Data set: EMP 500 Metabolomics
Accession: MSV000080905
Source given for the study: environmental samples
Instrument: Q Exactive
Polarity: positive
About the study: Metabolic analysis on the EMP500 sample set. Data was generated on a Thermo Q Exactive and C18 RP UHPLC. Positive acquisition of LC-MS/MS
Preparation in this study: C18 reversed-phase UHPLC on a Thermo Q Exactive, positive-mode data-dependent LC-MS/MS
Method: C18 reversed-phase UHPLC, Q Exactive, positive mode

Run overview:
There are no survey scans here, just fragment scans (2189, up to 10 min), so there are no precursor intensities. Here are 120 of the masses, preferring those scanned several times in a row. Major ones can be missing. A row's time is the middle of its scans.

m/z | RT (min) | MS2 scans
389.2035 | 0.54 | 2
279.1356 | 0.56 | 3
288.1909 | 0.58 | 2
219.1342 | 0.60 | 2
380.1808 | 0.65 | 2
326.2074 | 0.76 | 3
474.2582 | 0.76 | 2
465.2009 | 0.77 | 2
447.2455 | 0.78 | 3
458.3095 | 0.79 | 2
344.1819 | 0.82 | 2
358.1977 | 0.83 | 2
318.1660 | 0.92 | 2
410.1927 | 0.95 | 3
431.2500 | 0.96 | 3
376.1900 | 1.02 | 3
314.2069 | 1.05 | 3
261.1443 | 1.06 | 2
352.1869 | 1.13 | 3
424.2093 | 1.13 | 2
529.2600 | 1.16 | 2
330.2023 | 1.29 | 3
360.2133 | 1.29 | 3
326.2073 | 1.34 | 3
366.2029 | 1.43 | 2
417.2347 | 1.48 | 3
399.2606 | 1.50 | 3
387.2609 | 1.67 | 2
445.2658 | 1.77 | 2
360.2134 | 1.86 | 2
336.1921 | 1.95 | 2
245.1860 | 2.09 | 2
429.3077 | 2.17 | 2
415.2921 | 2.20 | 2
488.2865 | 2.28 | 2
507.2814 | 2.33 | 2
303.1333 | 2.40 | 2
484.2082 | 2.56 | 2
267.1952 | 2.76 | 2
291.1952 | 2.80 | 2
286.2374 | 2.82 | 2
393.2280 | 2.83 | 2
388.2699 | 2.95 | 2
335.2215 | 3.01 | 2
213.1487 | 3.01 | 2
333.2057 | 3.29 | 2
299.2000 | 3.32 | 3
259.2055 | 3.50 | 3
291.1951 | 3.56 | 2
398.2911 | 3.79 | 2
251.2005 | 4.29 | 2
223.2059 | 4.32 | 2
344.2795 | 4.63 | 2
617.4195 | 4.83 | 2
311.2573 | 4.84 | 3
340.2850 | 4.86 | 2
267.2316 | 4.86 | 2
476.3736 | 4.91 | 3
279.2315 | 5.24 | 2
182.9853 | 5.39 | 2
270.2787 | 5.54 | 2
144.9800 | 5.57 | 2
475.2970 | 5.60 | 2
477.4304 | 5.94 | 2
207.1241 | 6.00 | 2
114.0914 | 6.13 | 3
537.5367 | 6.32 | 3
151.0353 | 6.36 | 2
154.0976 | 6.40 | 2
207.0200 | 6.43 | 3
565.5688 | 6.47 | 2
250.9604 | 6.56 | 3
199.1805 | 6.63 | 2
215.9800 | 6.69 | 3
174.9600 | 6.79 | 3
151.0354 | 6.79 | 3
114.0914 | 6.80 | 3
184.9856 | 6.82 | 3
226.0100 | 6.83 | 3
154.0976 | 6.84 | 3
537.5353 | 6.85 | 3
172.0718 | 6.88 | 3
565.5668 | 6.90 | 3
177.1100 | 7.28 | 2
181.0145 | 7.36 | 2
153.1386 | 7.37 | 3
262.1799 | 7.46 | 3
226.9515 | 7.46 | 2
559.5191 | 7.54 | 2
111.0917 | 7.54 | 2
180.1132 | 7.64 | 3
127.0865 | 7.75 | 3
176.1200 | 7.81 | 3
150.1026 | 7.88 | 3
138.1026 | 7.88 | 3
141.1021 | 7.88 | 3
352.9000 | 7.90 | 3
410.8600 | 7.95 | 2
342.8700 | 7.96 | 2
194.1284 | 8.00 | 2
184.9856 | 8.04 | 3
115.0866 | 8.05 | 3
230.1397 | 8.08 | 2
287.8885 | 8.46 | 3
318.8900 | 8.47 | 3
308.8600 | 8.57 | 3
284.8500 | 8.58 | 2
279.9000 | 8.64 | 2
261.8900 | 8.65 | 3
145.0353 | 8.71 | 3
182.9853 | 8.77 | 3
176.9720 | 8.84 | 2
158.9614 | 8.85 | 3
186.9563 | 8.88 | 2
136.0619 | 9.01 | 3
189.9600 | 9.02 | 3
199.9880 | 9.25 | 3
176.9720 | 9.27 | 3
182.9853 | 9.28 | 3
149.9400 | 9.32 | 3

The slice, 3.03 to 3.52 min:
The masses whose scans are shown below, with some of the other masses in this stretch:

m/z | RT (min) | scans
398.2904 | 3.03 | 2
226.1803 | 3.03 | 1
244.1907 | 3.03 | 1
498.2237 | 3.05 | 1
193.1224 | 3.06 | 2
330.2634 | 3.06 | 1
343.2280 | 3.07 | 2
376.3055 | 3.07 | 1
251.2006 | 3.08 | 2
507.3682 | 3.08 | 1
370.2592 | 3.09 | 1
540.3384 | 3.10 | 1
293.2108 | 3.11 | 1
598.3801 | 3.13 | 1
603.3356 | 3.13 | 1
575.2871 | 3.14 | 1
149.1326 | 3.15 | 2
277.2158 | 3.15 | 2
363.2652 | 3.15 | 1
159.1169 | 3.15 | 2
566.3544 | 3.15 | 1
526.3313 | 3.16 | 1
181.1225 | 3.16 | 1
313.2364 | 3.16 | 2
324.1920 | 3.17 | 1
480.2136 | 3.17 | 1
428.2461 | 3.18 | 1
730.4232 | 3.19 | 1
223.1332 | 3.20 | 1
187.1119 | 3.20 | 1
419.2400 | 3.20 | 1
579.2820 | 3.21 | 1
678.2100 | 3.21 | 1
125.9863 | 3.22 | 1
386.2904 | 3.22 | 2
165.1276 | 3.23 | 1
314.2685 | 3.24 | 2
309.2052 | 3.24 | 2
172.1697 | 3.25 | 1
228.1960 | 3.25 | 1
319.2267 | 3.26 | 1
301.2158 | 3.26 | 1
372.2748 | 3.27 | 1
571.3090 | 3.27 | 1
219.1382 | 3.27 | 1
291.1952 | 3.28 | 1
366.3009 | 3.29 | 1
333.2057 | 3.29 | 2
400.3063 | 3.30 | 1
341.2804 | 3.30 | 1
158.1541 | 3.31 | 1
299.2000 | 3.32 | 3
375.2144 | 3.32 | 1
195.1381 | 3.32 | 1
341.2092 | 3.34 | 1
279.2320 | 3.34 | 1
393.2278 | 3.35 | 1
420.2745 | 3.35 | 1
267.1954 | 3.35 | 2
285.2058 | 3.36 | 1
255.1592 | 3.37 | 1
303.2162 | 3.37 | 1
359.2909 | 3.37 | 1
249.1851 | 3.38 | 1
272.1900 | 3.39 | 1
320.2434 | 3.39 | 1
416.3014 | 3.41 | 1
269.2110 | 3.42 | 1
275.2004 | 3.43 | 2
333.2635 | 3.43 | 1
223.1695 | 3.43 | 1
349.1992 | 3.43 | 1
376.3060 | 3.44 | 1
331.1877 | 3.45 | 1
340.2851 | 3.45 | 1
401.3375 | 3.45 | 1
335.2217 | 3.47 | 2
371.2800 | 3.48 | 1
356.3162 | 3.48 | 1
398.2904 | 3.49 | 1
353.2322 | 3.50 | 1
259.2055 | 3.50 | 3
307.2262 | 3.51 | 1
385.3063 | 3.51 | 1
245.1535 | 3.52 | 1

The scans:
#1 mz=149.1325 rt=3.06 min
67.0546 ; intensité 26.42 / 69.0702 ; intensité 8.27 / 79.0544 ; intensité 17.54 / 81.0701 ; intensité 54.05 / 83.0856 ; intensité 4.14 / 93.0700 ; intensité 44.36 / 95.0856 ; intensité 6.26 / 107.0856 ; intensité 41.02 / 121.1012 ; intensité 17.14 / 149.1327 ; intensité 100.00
Ion formula C11H17+; adduct and structure open. Confidence 1.00.
Fragment ions:
- m/z 149.1327 precursor
- m/z 121.1012 C9H13+ loss of C2H4
- m/z 107.0856 C8H11+ loss of C3H6
- m/z 95.0856 C7H11+ loss of C4H6
- m/z 93.0700 C7H9+ loss of C4H8
- m/z 83.0856 C6H11+ loss of C5H6
- m/z 81.0701 C6H9+ loss of C5H8
- m/z 79.0544 C6H7+ loss of C5H10
- m/z 69.0702 C5H9+ loss of C6H8
- m/z 67.0546 C5H7+ loss of C6H10

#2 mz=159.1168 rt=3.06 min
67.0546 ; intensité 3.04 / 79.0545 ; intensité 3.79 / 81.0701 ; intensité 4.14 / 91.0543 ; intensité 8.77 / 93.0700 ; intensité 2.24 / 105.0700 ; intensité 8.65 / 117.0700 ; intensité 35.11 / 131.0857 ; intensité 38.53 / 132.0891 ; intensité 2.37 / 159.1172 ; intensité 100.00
Ion formula C12H15+; adduct and structure open. Confidence 1.00.
Fragment ions:
- m/z 159.1172 precursor
- m/z 131.0857 C10H11+ loss of C2H4
- m/z 117.0700 C9H9+ loss of C3H6
- m/z 105.0700 C8H9+ loss of C4H6
- m/z 93.0700 C7H9+ loss of C5H6
- m/z 91.0543 C7H7+ loss of C5H8
- m/z 81.0701 C6H9+ loss of C6H6
- m/z 79.0545 C6H7+ loss of C6H8
- m/z 67.0546 C5H7+ loss of C7H8

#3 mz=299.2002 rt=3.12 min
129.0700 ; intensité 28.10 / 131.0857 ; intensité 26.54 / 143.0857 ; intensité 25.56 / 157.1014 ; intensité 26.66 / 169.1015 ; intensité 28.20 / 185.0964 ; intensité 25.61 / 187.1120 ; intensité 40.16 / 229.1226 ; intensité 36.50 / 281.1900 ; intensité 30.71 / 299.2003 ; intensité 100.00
Ion formula C20H27O2+; adduct and structure open. Confidence 1.00.
Fragment ions:
- m/z 299.2003 precursor
- m/z 281.1900 C20H25O+ loss of H2O
- m/z 229.1226 C15H17O2+ loss of C5H10
- m/z 187.1120 C13H15O+
- m/z 185.0964 C13H13O+
- m/z 169.1015 C13H13+
- m/z 157.1014 C12H13+
- m/z 143.0857 C11H11+
- m/z 131.0857 C10H11+
- m/z 129.0700 C10H9+

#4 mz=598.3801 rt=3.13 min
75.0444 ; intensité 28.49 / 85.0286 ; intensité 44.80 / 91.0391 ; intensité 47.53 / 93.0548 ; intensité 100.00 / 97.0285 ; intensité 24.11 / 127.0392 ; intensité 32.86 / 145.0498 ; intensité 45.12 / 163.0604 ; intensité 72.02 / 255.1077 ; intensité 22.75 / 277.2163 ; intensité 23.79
Ion C28H56NO12+, likely [M+NH4]+ of C28H52O12; structure open. Confidence 0.73.
Fragment ions:
- m/z 277.2163 C18H29O2+
- m/z 255.1077 C9H19O8+
- m/z 163.0604 C6H11O5+
- m/z 145.0498 C6H9O4+
- m/z 127.0392 C6H7O3+
- m/z 97.0285 C5H5O2+
- m/z 93.0548 C3H9O3+
- m/z 91.0391 C3H7O3+
- m/z 85.0286 C4H5O2+
- m/z 75.0444 C3H7O2+
Candidates for C28H52O12 [M+NH4]+, with the chance of each:
- 6% CCCCCCCCCCCCCCCC(=O)OCC1OC(CO)(OC2OC(CO)C(O)C(O)C2O)C(O)C1O
- 4% alpha,alpha'-Trehalose 6-palmitate, CCCCCCCCCCCCCCCC(=O)OCC1OC(OC2OC(CO)C(O)C(O)C2O)C(O)C(O)C1O
- 3% CCCCCCCCCCCCCCCC(=O)OCC1OC(OC2(CO)OC(CO)C(O)C2O)C(O)C(O)C1O
- 3% CCCCCCCCCCCCC(C)OC1OC(CO)C(O)C(O)C1OC1OC(COC(C)=O)C(O)C(O)C1O
- 84% not listed

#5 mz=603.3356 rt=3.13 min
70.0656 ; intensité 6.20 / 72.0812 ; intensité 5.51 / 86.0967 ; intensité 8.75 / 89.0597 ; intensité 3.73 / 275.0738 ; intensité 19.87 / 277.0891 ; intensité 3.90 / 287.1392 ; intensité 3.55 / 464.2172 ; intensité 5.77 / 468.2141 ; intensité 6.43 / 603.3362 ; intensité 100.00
Comes out with scan 4, and the two masses fit one molecule, C28H52O12, as [M+NH4]+ there and [M+Na]+ here. From this scan alone: By mass alone: 89.0597 C4H9O2+, 86.0967 C5H12N+, 72.0812 C4H10N+, 70.0656 C4H8N+. Commonly read as 89.0597 (polyethylene glycol unit), 86.0967 (leucine or isoleucine immonium), 70.0656 (proline immonium), though other structures fit. No confident formula. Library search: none.

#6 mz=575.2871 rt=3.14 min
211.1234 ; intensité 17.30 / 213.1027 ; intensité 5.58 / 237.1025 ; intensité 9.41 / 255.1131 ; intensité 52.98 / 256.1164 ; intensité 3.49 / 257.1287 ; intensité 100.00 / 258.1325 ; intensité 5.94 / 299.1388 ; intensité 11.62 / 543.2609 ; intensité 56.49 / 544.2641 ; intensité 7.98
Best ion formula, uncertain: C32H39N4O6+. Confidence 0.59.
Fragment ions:
- m/z 543.2609 C31H35N4O5+ loss of CH4O
- m/z 299.1388 C17H19N2O3+
- m/z 257.1287 C15H17N2O2+
- m/z 255.1131 C15H15N2O2+
- m/z 237.1025 C15H13N2O+
- m/z 213.1027 C13H13N2O+
- m/z 211.1234 C14H15N2+

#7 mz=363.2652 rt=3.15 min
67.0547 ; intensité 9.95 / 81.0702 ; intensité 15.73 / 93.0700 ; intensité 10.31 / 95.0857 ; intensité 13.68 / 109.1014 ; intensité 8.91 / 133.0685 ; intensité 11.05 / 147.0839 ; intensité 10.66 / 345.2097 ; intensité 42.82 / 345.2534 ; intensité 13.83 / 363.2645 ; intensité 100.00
By mass alone: 109.1014 C8H13+, 95.0857 C7H11+, 93.0700 C7H9+, 81.0702 C6H9+, 67.0547 C5H7+. No confident formula. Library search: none.

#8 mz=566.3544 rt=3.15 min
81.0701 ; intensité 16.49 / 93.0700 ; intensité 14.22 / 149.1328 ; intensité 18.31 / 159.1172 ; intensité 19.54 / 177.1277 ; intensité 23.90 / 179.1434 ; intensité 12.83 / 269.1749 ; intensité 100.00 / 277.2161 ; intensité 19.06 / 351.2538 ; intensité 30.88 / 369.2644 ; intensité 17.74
Ion C27H52NO11+, likely [M+NH4]+ of C27H48O11; structure open. Confidence 0.93.
Fragment ions:
- m/z 369.2644 C21H37O5+
- m/z 277.2161 C18H29O2+
- m/z 269.1749 C15H25O4+
- m/z 179.1434 C12H19O+
- m/z 177.1277 C12H17O+
- m/z 159.1172 C12H15+
- m/z 149.1328 C11H17+
- m/z 93.0700 C7H9+
- m/z 81.0701 C6H9+

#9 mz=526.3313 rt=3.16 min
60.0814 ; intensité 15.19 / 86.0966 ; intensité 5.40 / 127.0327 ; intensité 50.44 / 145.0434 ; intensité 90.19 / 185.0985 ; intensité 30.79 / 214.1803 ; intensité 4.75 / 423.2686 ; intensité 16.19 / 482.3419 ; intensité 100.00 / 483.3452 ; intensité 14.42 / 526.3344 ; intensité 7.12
Neutral losses: CO2 to 482.3419. By mass alone: 86.0966 C5H12N+, 60.0814 C3H10N+. No confident formula. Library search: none.

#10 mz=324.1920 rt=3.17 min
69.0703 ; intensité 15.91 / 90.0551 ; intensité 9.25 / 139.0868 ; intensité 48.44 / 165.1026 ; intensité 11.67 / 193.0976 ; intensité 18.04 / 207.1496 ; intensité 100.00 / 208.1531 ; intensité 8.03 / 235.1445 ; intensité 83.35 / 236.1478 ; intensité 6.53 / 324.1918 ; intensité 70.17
Best ion formula, uncertain: C16H26N3O4+. Confidence 0.59.
Fragment ions:
- m/z 324.1918 precursor
- m/z 235.1445 C13H19N2O2+ loss of C3H7NO2
- m/z 207.1496 C12H19N2O+
- m/z 193.0976 C10H13N2O2+
- m/z 165.1026 C9H13N2O+
- m/z 139.0868 C7H11N2O+
- m/z 90.0551 C3H8NO2+
- m/z 69.0703 C5H9+

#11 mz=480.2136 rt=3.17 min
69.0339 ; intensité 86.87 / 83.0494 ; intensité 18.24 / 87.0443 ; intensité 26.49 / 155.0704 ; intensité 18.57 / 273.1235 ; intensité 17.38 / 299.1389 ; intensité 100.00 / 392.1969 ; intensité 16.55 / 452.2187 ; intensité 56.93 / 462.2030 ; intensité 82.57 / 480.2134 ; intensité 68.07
Ion C26H30N3O6+, likely [M+H]+ of C26H29N3O6; structure open. Confidence 0.89.
Fragment ions:
- m/z 480.2134 precursor
- m/z 462.2030 C26H28N3O5+ loss of H2O
- m/z 452.2187 C25H30N3O5+ loss of CO
- m/z 392.1969 C23H26N3O3+ loss of C3H4O3
- m/z 299.1389 C17H19N2O3+
- m/z 273.1235 C15H17N2O3+
- m/z 155.0704 C8H11O3+
- m/z 87.0443 C4H7O2+
- m/z 83.0494 C5H7O+
- m/z 69.0339 C4H5O+
Candidates for C26H29N3O6 [M+H]+, with the chance of each:
- 12% C=CC1=C(C)C(=Cc2[nH]c(Cc3[nH]c(C=O)c(C)c3CCC(=O)O)c(CCC(=O)O)c2C)NC1=O
- 6% C=CC1=C(C)C(=O)NC1=Cc1[nH]c(Cc2[nH]c(C=O)c(C)c2CCC(=O)O)c(CCC(=O)O)c1C
- 82% not listed

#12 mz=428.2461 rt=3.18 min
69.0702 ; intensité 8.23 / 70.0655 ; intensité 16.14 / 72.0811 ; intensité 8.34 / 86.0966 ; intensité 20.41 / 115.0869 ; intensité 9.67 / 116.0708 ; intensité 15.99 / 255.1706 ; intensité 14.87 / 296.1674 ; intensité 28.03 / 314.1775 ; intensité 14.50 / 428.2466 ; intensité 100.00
By mass alone: 116.0708 C5H10NO2+, 115.0869 C5H11N2O+, 86.0966 C5H12N+, 72.0811 C4H10N+, 70.0655 C4H8N+, 69.0702 C5H9+. Commonly read as 86.0966 (leucine or isoleucine immonium), 70.0655 (proline immonium), though other structures fit. No confident formula. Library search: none.

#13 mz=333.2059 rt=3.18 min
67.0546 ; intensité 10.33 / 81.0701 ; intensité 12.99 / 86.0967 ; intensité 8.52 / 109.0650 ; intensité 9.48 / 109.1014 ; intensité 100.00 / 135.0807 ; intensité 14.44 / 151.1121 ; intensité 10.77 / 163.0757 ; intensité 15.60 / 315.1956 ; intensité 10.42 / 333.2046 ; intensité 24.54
Ion formula C20H29O4+; adduct and structure open. Confidence 1.00.
Fragment ions:
- m/z 333.2046 precursor
- m/z 315.1956 C20H27O3+ loss of H2O
- m/z 163.0757 C10H11O2+
- m/z 151.1121 C10H15O+
- m/z 135.0807 C9H11O+
- m/z 109.1014 C8H13+
- m/z 109.0650 C7H9O+
- m/z 81.0701 C6H9+
- m/z 67.0546 C5H7+

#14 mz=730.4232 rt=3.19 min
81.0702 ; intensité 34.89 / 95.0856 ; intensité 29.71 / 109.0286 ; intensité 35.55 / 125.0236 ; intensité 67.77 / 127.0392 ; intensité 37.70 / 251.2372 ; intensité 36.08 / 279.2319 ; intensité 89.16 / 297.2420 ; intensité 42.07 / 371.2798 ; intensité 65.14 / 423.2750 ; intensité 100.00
By mass alone: 95.0856 C7H11+, 81.0702 C6H9+. No confident formula. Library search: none.

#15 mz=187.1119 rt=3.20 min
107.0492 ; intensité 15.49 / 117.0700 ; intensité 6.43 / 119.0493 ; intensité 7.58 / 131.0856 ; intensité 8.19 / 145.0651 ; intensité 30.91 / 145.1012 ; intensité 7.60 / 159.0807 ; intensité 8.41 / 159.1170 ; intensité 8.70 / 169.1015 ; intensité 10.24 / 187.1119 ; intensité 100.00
The ion is best explained as C13H15O+.
Fragment ions:
- m/z 187.1119 precursor
- m/z 169.1015 C13H13+ loss of H2O
- m/z 159.1170 C12H15+ loss of CO
- m/z 159.0807 C11H11O+ loss of C2H4
- m/z 145.1012 C11H13+ loss of C2H2O
- m/z 145.0651 C10H9O+ loss of C3H6
- m/z 131.0856 C10H11+ loss of C3H4O
- m/z 119.0493 C8H7O+ loss of C5H8
- m/z 117.0700 C9H9+ loss of C4H6O
- m/z 107.0492 C7H7O+ loss of C6H8

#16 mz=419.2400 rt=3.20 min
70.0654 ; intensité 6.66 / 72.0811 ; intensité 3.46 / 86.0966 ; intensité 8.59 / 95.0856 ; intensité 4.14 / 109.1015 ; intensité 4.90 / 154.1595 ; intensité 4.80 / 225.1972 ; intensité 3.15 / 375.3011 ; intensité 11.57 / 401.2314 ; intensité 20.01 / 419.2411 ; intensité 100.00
Neutral losses: H2O to 401.2314. By mass alone: 154.1595 C10H20N+, 109.1015 C8H13+, 95.0856 C7H11+, 86.0966 C5H12N+, 72.0811 C4H10N+, 70.0654 C4H8N+. Commonly read as 86.0966 (leucine or isoleucine immonium), 70.0654 (proline immonium), though other structures fit. No confident formula. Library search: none.

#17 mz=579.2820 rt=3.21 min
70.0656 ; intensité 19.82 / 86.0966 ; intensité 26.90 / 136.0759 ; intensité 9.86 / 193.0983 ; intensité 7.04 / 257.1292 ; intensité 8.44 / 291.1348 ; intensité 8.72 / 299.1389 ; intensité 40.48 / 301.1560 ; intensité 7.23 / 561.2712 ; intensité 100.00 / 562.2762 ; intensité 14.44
Neutral losses: H2O to 561.2712. By mass alone: 86.0966 C5H12N+, 70.0656 C4H8N+. Commonly read as 86.0966 (leucine or isoleucine immonium), 70.0656 (proline immonium), though other structures fit. Ranked ion formulas (unconfirmed): C31H39N4O7+, score 0.15. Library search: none.

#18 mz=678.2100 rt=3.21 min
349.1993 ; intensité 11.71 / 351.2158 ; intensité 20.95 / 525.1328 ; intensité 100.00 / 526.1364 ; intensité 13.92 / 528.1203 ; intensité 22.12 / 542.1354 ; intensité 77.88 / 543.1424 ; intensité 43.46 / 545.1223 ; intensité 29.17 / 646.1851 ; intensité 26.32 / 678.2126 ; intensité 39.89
Neutral losses: CH4O to 646.1851. Ranked ion formulas (unconfirmed): C24H40NO21+, score 0.39. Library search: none.

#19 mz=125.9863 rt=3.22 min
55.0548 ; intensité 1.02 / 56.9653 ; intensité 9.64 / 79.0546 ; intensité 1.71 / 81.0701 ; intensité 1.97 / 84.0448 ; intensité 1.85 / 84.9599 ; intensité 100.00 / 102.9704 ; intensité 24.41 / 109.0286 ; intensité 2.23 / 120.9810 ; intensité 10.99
Reads as calcium adduct ion (CaC3H4NO2+). Confidence 0.65.

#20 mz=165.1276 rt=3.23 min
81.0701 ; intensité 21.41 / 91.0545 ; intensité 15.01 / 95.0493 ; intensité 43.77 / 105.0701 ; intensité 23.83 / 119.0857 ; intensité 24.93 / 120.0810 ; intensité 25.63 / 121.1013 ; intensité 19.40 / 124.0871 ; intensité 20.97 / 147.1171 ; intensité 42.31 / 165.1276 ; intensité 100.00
Neutral losses: H2O to 147.1171, C2H6O to 119.0857. By mass alone: 147.1171 C11H15+, 121.1013 C9H13+, 120.0810 C8H10N+, 119.0857 C9H11+, 105.0701 C8H9+, 91.0545 C7H7+, 81.0701 C6H9+. Commonly read as 120.0810 (phenylalanine immonium), 91.0545 (benzyl or tropylium), though other structures fit. No confident formula. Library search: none.

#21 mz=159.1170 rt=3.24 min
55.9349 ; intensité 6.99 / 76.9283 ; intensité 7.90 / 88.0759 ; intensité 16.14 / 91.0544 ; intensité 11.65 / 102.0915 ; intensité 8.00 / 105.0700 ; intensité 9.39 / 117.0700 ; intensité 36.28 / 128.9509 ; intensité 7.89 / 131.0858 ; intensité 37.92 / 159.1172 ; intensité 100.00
Ion formula C12H15+; adduct and structure open. Confidence 1.00.
Fragment ions:
- m/z 159.1172 precursor
- m/z 131.0858 C10H11+ loss of C2H4
- m/z 117.0700 C9H9+ loss of C3H6
- m/z 105.0700 C8H9+ loss of C4H6
- m/z 91.0544 C7H7+ loss of C5H8
Candidates for C12H16O [M+H-H2O]+, with the chance of each:
- 9% 4,6-dimethyl-1,2,3,4-tetrahydronaphthalen-1-ol, Cc1ccc2c(c1)C(C)CCC2O
- 9% 1,6-dimethyl-3,4-dihydro-2H-naphthalen-1-ol, Cc1ccc2c(c1)CCCC2(C)O
- 5% 4,5-dimethyl-1,2,3,4-tetrahydronaphthalen-1-ol, Cc1cccc2c1C(C)CCC2O
- 3% 2,2,5-trimethyl-1,3-dihydroinden-1-ol, Cc1ccc2c(c1)CC(C)(C)C2O
- 74% not listed

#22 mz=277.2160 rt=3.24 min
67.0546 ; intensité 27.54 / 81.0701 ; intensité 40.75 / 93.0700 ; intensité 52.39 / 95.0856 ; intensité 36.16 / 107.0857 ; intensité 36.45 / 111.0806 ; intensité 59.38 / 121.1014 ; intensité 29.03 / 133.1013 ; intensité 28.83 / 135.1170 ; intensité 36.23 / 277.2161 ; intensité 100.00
Ion formula C18H29O2+; adduct and structure open. Confidence 1.00.
Fragment ions:
- m/z 277.2161 precursor
- m/z 135.1170 C10H15+
- m/z 133.1013 C10H13+
- m/z 121.1014 C9H13+
- m/z 111.0806 C7H11O+
- m/z 107.0857 C8H11+
- m/z 95.0856 C7H11+
- m/z 93.0700 C7H9+
- m/z 81.0701 C6H9+
- m/z 67.0546 C5H7+

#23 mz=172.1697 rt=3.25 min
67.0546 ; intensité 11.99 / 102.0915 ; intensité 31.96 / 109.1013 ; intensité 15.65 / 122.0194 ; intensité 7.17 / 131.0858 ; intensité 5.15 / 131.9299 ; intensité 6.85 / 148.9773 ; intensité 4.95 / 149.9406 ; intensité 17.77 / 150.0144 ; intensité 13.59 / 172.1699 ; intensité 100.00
Ion C10H22NO+, likely [M+H]+ of C10H21NO; structure open. Confidence 0.94.
Fragment ions:
- m/z 172.1699 precursor
- m/z 109.1013 C8H13+
- m/z 102.0915 C5H12NO+ loss of C5H10
- m/z 67.0546 C5H7+

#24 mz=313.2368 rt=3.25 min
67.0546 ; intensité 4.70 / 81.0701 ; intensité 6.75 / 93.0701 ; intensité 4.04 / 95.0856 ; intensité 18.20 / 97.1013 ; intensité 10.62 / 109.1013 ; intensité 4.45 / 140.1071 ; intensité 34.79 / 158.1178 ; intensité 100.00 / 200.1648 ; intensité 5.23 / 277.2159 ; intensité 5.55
Ion formula C18H33O4+; adduct and structure open. Some main peaks are unassigned, so the spectrum may be mixed.

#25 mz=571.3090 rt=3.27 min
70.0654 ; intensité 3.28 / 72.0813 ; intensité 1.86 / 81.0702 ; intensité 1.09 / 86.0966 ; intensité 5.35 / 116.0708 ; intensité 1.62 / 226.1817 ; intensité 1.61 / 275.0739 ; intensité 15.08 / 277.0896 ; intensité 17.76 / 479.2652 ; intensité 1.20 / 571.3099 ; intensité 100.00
Best ion formula, uncertain: C30H43N4O7+. This scan alone may not settle the call. Confidence 0.66.
Fragment ions:
- m/z 571.3099 precursor
- m/z 479.2652 C27H35N4O4+ loss of C3H8O3
- m/z 226.1817 C13H24NO2+
- m/z 116.0708 C5H10NO2+
- m/z 86.0966 C5H12N+
- m/z 81.0702 C6H9+
- m/z 72.0813 C4H10N+
- m/z 70.0654 C4H8N+

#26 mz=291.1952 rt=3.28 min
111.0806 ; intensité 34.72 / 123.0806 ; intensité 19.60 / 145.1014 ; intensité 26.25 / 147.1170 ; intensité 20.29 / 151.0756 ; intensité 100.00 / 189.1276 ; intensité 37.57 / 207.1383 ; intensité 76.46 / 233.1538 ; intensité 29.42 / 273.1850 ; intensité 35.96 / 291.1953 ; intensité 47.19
Ion formula C18H27O3+; adduct and structure open. Confidence 0.99.
Fragment ions:
- m/z 291.1953 precursor
- m/z 273.1850 C18H25O2+ loss of H2O
- m/z 233.1538 C15H21O2+ loss of C3H6O
- m/z 207.1383 C13H19O2+ loss of C5H8O
- m/z 189.1276 C13H17O+
- m/z 151.0756 C9H11O2+
- m/z 147.1170 C11H15+
- m/z 145.1014 C11H13+
- m/z 123.0806 C8H11O+
- m/z 111.0806 C7H11O+

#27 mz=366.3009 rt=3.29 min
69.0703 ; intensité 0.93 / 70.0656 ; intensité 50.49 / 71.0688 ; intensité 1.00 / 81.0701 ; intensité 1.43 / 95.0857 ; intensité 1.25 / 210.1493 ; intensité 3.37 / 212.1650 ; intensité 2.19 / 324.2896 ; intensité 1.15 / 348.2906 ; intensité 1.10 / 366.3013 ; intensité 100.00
Tentatively the lipid FA 20:2 amide of glycine (C22H39NO3, [M+H]+). Confidence 0.68.
Fragment ions:
- m/z 366.3013 precursor
- m/z 212.1650 C12H22NO2+
- m/z 210.1493 C12H20NO2+
- m/z 70.0656 C4H8N+

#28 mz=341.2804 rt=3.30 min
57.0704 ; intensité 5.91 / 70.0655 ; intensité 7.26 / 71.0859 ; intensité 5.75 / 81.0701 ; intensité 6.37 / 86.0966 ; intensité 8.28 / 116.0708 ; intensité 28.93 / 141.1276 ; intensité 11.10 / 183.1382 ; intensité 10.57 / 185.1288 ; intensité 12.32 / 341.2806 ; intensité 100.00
Ion C19H37N2O3+, likely [M+H]+ of C19H36N2O3; structure open. Confidence 0.71.
Fragment ions:
- m/z 341.2806 precursor
- m/z 185.1288 C9H17N2O2+
- m/z 183.1382 C11H19O2+
- m/z 141.1276 C9H17O+
- m/z 116.0708 C5H10NO2+
- m/z 86.0966 C5H12N+
- m/z 81.0701 C6H9+
- m/z 71.0859 C5H11+
- m/z 70.0655 C4H8N+
- m/z 57.0704 C4H9+

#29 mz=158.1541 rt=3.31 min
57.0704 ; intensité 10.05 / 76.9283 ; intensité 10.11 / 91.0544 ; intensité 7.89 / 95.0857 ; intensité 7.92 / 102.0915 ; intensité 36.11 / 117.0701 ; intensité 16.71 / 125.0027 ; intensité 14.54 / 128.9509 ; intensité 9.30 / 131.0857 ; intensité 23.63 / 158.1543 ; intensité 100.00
Ion C9H20NO+, likely [M+H]+ of C9H19NO; structure open.

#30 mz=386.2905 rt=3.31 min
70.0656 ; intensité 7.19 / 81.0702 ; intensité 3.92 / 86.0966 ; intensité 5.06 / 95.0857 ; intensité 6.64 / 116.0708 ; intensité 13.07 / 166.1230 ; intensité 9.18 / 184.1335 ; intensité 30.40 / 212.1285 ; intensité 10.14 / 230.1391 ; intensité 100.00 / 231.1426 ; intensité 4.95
Best ion formula, uncertain: C21H40NO5+. Confidence 0.65.
Fragment ions:
- m/z 230.1391 C11H20NO4+
- m/z 212.1285 C11H18NO3+
- m/z 184.1335 C10H18NO2+
- m/z 166.1230 C10H16NO+
- m/z 116.0708 C5H10NO2+
- m/z 95.0857 C7H11+
- m/z 86.0966 C5H12N+
- m/z 70.0656 C4H8N+

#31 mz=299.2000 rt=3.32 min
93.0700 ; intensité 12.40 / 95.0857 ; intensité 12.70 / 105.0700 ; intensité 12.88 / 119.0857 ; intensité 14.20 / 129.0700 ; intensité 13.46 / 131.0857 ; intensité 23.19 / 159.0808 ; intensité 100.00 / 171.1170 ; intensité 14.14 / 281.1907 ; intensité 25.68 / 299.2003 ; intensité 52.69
Ion formula C20H27O2+; adduct and structure open. Confidence 1.00.
Fragment ions:
- m/z 299.2003 precursor
- m/z 281.1907 C20H25O+ loss of H2O
- m/z 171.1170 C13H15+
- m/z 159.0808 C11H11O+
- m/z 131.0857 C10H11+
- m/z 129.0700 C10H9+
- m/z 119.0857 C9H11+
- m/z 105.0700 C8H9+
- m/z 95.0857 C7H11+
- m/z 93.0700 C7H9+

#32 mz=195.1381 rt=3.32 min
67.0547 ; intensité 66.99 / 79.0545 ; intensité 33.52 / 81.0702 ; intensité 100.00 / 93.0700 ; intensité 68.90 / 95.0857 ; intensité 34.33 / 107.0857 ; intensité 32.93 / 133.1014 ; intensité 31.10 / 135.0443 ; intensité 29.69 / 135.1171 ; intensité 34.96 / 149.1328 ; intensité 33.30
Ion formula C12H19O2+; adduct and structure open. Confidence 1.00.
Fragment ions:
- m/z 149.1328 C11H17+ loss of CH2O2
- m/z 135.1171 C10H15+ loss of C2H4O2
- m/z 133.1014 C10H13+ loss of C2H6O2
- m/z 107.0857 C8H11+ loss of C4H8O2
- m/z 95.0857 C7H11+
- m/z 93.0700 C7H9+
- m/z 81.0702 C6H9+
- m/z 79.0545 C6H7+
- m/z 67.0547 C5H7+

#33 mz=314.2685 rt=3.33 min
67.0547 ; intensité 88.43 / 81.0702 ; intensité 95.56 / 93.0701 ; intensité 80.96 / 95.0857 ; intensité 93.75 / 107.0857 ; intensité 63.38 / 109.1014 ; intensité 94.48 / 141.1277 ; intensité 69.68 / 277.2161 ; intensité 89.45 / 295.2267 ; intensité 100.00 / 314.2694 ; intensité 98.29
Best ion formula, uncertain: C18H36NO3+. This scan alone may not settle the call. Confidence 0.84.
Fragment ions:
- m/z 314.2694 precursor
- m/z 141.1277 C9H17O+
- m/z 109.1014 C8H13+
- m/z 107.0857 C8H11+
- m/z 95.0857 C7H11+
- m/z 93.0701 C7H9+
- m/z 81.0702 C6H9+
- m/z 67.0547 C5H7+

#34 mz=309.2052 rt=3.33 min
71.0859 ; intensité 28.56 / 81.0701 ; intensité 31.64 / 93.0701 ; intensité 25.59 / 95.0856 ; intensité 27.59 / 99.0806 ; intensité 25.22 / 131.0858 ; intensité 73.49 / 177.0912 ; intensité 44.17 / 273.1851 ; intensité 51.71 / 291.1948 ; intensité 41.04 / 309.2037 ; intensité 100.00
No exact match. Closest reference: FA 18:2;O3 ([M+H-H2O]+ 311.2217), shifted by -2.0157 (-H2). Ion formula C18H29O4+. The scaffold is a hypothesis.
Fragment ions:
- m/z 309.2037 precursor
- m/z 291.1948 C18H27O3+ loss of H2O
- m/z 273.1851 C18H25O2+ loss of 2 H2O
- m/z 131.0858 C10H11+
- m/z 95.0856 C7H11+
- m/z 93.0701 C7H9+
- m/z 81.0701 C6H9+

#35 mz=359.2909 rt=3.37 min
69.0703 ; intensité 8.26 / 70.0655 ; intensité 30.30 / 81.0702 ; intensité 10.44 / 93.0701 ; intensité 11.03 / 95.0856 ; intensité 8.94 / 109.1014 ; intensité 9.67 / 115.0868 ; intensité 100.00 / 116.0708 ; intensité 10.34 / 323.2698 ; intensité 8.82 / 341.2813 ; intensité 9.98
[M+H]+ of C19H38N2O4; a weak lead is 3-hydroxytetradecanoyl ornithine, CCCCCCCCCCCC(O)CC(=O)NC(CCCN)C(=O)O or something close to it. Confidence 0.68.
Fragment ions:
- m/z 341.2813 C19H37N2O3+ loss of H2O
- m/z 323.2698 C19H35N2O2+ loss of 2 H2O
- m/z 116.0708 C5H10NO2+
- m/z 115.0868 C5H11N2O+
- m/z 109.1014 C8H13+
- m/z 95.0856 C7H11+
- m/z 93.0701 C7H9+
- m/z 81.0702 C6H9+
- m/z 70.0655 C4H8N+
- m/z 69.0703 C5H9+
Candidates for C19H38N2O4 [M+H]+, with the chance of each:
- 29% 3-hydroxytetradecanoyl ornithine, CCCCCCCCCCCC(O)CC(=O)NC(CCCN)C(=O)O
- 71% not listed

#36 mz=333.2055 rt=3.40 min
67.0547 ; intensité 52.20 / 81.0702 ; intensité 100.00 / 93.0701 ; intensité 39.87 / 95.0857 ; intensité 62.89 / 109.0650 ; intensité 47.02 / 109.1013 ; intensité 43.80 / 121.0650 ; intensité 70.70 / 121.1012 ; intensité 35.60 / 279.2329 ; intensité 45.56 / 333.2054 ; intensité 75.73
Precursor ion composition C20H29O4+; no structure assigned.
Fragment ions:
- m/z 333.2054 precursor
- m/z 121.1012 C9H13+
- m/z 121.0650 C8H9O+
- m/z 109.1013 C8H13+
- m/z 109.0650 C7H9O+
- m/z 95.0857 C7H11+
- m/z 93.0701 C7H9+
- m/z 81.0702 C6H9+
- m/z 67.0547 C5H7+

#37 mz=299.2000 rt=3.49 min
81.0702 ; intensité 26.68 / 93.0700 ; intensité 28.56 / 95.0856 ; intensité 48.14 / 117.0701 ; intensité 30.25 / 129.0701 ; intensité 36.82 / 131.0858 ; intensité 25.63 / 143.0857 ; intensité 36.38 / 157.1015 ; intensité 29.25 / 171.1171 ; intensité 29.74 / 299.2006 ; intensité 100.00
Ion formula C20H27O2+; adduct and structure open. Confidence 1.00.
Fragment ions:
- m/z 299.2006 precursor
- m/z 171.1171 C13H15+
- m/z 157.1015 C12H13+
- m/z 143.0857 C11H11+
- m/z 131.0858 C10H11+
- m/z 129.0701 C10H9+
- m/z 117.0701 C9H9+
- m/z 95.0856 C7H11+
- m/z 93.0700 C7H9+
- m/z 81.0702 C6H9+

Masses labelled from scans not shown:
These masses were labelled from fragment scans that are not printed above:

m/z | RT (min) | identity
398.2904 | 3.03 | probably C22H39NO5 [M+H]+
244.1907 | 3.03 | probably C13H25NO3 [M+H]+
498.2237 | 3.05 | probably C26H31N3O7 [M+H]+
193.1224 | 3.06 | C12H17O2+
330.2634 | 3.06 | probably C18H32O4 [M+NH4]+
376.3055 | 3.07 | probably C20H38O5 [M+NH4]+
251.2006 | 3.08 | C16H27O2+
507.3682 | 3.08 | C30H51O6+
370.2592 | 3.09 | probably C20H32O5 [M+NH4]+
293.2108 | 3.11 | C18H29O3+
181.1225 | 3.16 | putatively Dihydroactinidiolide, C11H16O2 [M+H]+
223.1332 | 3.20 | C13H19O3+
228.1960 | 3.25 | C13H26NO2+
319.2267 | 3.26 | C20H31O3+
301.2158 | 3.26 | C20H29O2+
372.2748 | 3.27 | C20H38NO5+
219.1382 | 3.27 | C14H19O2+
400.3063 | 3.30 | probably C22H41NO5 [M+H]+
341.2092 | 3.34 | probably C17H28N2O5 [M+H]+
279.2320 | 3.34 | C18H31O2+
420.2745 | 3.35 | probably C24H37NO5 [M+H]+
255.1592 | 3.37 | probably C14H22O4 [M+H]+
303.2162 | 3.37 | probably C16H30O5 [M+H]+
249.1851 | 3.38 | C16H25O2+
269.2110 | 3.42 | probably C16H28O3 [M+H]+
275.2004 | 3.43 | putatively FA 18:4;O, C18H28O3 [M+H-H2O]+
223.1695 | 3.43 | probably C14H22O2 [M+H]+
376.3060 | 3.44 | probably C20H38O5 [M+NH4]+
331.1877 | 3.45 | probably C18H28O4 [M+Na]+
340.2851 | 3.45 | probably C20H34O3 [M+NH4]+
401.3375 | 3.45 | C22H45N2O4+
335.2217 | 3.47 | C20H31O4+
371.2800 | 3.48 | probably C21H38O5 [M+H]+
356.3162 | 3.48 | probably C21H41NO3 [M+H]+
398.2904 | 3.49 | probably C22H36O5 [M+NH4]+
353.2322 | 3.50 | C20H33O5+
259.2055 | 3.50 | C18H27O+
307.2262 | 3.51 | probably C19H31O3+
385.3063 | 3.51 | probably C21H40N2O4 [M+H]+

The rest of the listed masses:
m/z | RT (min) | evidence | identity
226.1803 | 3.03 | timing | probably [M+H-H2O]+ of the molecule that gives 244.1907 (C13H25NO3)
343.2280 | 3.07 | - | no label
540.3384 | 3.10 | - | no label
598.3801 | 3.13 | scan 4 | probably C28H52O12 [M+NH4]+
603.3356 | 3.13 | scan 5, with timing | probably [M+Na]+ of the molecule that gives 598.3801 (C28H52O12)
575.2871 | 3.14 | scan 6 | tentatively C32H39N4O6+
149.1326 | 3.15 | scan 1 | C11H17+
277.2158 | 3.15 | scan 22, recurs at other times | C18H29O2+ (perhaps background, or a peak's tail)
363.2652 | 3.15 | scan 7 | no label
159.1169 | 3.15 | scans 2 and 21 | C12H15+
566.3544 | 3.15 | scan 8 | probably C27H48O11 [M+NH4]+
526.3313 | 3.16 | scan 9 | no label
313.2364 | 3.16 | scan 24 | probably C18H33O4+ (the spectrum may be mixed)
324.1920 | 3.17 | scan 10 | tentatively C16H26N3O4+
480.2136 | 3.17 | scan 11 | probably C26H29N3O6 [M+H]+
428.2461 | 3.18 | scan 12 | no label
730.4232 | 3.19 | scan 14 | no label
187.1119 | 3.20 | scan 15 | C13H15O+
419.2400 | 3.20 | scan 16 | no label
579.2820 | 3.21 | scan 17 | no label
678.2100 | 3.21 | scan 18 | no label
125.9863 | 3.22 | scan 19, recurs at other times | probably a calcium adduct ion (perhaps background, or a peak's tail)
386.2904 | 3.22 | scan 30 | tentatively C21H40NO5+
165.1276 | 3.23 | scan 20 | no label
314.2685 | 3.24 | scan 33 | tentatively C18H36NO3+
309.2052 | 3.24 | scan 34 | C18H29O4+
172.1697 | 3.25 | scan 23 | probably C10H21NO [M+H]+
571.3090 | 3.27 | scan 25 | tentatively C30H43N4O7+
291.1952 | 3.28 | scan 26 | C18H27O3+
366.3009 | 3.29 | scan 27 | tentatively FA 20:2 amide of glycine, C22H39NO3 [M+H]+
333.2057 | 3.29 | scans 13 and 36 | C20H29O4+
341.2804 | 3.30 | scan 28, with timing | probably [M+H-H2O]+ of the molecule that gives 359.2909 (tentatively 3-hydroxytetradecanoyl ornithine or an isomer)
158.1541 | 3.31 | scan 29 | probably C9H19NO [M+H]+
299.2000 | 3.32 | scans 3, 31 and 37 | C20H27O2+
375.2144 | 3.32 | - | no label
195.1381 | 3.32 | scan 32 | C12H19O2+
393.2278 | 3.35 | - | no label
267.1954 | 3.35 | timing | probably [M+H-2H2O]+ of the molecule that gives 303.2162 (C16H30O5)
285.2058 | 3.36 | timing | probably [M+H-H2O]+ of the molecule that gives 303.2162 (C16H30O5)
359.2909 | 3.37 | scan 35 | tentatively 3-hydroxytetradecanoyl ornithine or an isomer, C19H38N2O4 [M+H]+
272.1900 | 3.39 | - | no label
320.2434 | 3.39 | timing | probably [M+NH4]+ of the molecule that gives 303.2162 (C16H30O5)
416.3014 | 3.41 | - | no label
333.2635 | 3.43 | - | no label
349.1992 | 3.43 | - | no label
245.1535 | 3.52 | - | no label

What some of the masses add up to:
- At 3.03 min, 2 masses probably come from one molecule, C13H25NO3: 244.1907 [M+H]+ and 226.1803 [M+H-H2O]+.
- At 3.13 min, 2 masses probably come from one molecule, C28H52O12: 598.3801 [M+NH4]+ and 603.3356 [M+Na]+.
- At 3.37 min, 4 masses probably come from one molecule, C16H30O5: 303.2162 [M+H]+, 320.2434 [M+NH4]+, 285.2058 [M+H-H2O]+ and 267.1954 [M+H-2H2O]+.
- At 3.37 min, 2 masses probably come from one molecule, tentatively 3-hydroxytetradecanoyl ornithine or an isomer (C19H38N2O4): 359.2909 [M+H]+ and 341.2804 [M+H-H2O]+.